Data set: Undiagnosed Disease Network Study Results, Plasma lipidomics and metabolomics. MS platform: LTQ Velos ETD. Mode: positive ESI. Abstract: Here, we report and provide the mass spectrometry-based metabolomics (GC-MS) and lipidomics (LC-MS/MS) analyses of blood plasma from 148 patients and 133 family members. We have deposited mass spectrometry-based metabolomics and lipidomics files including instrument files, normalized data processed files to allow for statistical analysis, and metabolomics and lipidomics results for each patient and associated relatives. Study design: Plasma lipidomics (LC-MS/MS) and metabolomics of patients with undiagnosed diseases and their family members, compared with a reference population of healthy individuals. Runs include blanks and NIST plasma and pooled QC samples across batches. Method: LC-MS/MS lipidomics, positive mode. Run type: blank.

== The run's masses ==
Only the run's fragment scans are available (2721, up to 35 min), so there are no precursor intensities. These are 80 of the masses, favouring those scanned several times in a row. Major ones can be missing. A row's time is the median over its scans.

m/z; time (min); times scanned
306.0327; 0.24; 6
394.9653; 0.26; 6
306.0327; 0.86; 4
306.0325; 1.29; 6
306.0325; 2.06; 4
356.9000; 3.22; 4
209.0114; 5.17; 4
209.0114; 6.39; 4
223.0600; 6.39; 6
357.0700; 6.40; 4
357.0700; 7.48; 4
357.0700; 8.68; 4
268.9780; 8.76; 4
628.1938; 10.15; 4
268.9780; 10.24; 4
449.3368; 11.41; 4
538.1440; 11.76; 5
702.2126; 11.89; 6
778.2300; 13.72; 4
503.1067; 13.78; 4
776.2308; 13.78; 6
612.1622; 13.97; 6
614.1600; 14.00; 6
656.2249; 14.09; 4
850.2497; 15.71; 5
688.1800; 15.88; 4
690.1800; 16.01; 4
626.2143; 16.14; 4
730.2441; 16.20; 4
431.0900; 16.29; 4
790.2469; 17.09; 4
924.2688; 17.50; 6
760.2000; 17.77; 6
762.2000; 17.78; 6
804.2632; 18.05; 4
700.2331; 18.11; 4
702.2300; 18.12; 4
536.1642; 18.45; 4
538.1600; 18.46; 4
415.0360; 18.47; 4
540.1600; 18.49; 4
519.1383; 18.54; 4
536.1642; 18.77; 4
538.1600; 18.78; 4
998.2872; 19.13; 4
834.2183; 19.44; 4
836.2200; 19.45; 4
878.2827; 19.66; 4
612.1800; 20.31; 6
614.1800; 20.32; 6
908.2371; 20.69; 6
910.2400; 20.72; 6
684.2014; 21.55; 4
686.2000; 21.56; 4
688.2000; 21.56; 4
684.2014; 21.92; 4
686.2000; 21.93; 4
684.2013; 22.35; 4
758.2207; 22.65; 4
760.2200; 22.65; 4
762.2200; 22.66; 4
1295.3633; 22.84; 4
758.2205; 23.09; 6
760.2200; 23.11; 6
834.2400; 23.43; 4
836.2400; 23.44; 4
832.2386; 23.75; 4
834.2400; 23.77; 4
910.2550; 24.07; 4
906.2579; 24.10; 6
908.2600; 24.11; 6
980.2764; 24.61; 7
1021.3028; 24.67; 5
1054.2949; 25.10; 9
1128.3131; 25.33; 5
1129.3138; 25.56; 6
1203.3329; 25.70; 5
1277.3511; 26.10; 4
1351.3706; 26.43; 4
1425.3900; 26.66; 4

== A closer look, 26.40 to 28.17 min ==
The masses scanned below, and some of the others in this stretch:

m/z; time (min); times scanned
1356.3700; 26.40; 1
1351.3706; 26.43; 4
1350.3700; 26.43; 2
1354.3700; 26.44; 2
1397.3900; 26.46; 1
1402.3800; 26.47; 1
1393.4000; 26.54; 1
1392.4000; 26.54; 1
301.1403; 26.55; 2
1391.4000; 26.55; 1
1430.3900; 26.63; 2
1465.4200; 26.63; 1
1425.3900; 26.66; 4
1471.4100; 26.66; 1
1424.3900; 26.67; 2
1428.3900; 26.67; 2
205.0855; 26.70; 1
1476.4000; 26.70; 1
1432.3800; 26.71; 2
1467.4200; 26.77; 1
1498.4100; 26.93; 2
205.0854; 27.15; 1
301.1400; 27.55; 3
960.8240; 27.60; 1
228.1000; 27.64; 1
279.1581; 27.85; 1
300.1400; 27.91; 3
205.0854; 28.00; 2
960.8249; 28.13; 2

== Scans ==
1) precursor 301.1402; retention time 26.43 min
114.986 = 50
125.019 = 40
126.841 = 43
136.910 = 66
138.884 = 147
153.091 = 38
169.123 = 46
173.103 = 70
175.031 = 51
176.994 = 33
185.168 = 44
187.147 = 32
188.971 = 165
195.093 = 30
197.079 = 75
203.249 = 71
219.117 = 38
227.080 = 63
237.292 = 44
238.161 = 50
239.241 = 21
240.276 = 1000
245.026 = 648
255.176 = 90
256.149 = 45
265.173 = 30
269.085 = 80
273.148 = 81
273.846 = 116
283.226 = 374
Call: Best ion formula, uncertain: C16H22NaO4+. A better scan would help confirm this. Some main peaks are unassigned, so the spectrum may be mixed.

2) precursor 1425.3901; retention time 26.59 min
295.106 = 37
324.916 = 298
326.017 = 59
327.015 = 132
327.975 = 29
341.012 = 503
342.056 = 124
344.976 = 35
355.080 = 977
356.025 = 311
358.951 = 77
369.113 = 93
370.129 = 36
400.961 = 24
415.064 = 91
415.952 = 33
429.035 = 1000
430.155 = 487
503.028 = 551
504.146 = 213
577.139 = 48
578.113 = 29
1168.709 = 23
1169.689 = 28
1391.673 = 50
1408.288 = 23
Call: Likely siloxane background ion. A better scan would help confirm this.

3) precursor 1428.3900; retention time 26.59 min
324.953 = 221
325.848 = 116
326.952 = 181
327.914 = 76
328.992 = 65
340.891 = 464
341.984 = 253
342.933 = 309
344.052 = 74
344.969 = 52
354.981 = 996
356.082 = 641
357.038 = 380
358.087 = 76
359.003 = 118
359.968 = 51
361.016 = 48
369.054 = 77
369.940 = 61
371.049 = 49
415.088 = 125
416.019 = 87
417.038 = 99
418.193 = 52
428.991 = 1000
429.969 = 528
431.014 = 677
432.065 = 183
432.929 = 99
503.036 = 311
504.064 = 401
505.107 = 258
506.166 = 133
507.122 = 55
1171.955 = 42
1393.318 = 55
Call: Likely siloxane background ion. A better scan would help confirm this.

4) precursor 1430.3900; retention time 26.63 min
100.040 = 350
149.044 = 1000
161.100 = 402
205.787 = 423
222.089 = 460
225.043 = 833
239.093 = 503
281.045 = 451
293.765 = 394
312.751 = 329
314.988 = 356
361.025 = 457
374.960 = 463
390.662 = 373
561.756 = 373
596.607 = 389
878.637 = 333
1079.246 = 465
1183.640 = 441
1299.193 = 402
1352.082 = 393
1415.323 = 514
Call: Likely siloxane background ion. A better scan would help confirm this.

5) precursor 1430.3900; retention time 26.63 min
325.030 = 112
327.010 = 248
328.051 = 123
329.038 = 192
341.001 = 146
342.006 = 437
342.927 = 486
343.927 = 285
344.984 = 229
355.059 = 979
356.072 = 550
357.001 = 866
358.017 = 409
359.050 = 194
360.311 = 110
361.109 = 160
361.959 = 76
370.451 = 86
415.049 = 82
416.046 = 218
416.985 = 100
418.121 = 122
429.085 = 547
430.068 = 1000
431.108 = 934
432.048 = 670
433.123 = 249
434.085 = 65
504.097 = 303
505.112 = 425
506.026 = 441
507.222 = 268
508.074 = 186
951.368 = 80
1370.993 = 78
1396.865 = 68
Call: Likely siloxane background ion. A better scan would help confirm this.

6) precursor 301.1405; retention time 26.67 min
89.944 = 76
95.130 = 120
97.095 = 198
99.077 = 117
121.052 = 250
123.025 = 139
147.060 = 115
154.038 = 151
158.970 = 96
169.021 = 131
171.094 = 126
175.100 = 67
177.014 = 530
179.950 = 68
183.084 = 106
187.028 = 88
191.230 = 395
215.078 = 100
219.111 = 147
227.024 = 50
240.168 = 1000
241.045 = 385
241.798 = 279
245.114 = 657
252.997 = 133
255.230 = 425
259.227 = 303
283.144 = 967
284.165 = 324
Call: Best ion formula, uncertain: C16H22NaO4+. This ion alone may not settle the call.

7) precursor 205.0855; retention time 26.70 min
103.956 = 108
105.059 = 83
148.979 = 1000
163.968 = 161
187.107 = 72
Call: Best ion formula, uncertain: C12H13O3+. A better scan would help confirm this. Some main peaks are unassigned, so the spectrum may be mixed.

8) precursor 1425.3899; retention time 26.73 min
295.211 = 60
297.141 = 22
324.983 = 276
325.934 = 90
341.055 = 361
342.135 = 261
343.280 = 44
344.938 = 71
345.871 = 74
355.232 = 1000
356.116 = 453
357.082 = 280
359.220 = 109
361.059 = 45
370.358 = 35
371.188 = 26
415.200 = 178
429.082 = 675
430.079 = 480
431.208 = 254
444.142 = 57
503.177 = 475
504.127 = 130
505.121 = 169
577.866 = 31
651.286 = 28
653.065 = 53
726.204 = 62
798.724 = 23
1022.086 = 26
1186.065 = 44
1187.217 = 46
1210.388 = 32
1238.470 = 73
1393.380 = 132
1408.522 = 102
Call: Likely siloxane background ion. A better scan would help confirm this.

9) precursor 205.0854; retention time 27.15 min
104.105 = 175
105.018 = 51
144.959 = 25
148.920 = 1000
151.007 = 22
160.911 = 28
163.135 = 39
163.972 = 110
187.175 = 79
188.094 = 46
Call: Best ion formula, uncertain: C12H13O3+. A better scan would help confirm this. Some main peaks are unassigned, so the spectrum may be mixed.

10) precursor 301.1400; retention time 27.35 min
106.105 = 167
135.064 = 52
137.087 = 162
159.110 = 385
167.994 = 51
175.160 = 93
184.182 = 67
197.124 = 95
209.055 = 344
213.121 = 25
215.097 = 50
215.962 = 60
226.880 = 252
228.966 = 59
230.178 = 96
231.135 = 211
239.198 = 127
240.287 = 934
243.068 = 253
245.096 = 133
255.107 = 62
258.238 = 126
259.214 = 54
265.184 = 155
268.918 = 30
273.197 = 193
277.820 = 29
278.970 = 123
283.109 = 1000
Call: Ion formula C16H22NaO4+; adduct and structure open. This ion alone may not settle the call. Some main peaks are unassigned, so the spectrum may be mixed.

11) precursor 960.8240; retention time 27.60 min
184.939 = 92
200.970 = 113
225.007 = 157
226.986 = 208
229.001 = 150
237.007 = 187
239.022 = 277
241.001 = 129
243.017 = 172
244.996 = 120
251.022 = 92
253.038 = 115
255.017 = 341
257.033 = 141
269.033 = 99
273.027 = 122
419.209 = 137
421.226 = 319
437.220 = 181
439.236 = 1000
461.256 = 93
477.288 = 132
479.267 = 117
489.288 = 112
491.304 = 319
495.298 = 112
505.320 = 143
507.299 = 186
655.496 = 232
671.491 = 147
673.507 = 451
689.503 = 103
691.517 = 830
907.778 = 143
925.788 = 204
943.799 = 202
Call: Precursor loses NH3 to 943.799, H2O + NH3 to 925.788.

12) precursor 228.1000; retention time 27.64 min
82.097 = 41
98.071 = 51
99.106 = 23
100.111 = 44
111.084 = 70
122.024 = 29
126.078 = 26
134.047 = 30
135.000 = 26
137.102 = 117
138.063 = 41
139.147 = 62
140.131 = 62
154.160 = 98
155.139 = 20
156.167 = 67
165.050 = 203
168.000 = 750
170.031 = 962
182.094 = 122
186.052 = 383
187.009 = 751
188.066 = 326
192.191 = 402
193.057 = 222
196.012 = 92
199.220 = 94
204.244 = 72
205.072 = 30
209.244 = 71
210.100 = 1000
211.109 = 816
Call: Precursor loses CH2O2 to 182.094.

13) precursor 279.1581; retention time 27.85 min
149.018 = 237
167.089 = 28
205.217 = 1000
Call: Ion formula C16H23O4+; adduct and structure open. A better scan would help confirm this. Some main peaks are unassigned, so the spectrum may be mixed.

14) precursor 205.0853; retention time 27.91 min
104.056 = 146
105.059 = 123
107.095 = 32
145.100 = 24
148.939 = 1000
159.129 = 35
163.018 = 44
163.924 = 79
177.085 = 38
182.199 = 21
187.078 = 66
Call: Ion formula C12H13O3+; adduct and structure open. A better scan would help confirm this. Some main peaks are unassigned, so the spectrum may be mixed.

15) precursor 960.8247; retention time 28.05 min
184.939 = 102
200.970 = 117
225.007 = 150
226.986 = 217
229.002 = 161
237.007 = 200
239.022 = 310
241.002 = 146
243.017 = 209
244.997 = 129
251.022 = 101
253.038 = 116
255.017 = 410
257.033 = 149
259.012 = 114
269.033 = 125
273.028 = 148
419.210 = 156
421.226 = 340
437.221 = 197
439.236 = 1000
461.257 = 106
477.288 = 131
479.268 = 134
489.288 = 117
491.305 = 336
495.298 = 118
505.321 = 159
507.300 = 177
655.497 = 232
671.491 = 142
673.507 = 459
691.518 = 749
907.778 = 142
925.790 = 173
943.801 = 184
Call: Precursor loses NH3 to 943.801, H2O + NH3 to 925.790.

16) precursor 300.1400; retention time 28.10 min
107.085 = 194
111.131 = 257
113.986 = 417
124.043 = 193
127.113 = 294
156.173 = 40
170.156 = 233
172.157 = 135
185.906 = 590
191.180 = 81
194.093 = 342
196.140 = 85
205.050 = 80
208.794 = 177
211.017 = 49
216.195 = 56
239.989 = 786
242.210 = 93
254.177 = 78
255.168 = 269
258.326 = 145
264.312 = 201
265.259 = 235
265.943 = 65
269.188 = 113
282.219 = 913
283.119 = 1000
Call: Low-mass fragments fit 127.113 C8H15O+, 107.085 C8H11+.

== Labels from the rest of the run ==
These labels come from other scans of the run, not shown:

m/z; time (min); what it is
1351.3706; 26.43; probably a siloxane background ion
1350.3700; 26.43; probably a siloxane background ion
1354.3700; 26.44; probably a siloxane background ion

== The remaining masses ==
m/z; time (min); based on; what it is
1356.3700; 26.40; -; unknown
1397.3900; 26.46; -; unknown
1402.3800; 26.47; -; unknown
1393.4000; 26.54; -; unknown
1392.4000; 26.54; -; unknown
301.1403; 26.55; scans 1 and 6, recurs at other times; tentatively C16H22NaO4+ (the spectrum may be mixed) (perhaps background, or a peak's tail)
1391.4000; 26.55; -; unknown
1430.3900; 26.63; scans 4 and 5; probably a siloxane background ion
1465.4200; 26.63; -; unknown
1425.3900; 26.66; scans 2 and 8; probably a siloxane background ion
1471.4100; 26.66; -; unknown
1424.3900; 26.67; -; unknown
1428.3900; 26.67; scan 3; probably a siloxane background ion
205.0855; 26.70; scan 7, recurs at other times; tentatively C12H13O3+ (the spectrum may be mixed) (perhaps background, or a peak's tail)
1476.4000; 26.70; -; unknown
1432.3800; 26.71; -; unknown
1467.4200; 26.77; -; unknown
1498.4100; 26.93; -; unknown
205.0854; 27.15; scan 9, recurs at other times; tentatively C12H13O3+ (the spectrum may be mixed) (perhaps background, or a peak's tail)
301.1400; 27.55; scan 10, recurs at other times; probably C16H22NaO4+ (the spectrum may be mixed) (perhaps background, or a peak's tail)
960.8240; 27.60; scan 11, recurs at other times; unknown (perhaps background, or a peak's tail)
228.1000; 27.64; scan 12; unknown
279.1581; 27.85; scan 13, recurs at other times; probably C16H23O4+ (the spectrum may be mixed) (perhaps background, or a peak's tail)
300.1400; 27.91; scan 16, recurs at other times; unknown (perhaps background, or a peak's tail)
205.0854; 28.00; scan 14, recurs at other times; probably C12H13O3+ (the spectrum may be mixed) (perhaps background, or a peak's tail)
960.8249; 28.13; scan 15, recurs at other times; unknown (perhaps background, or a peak's tail)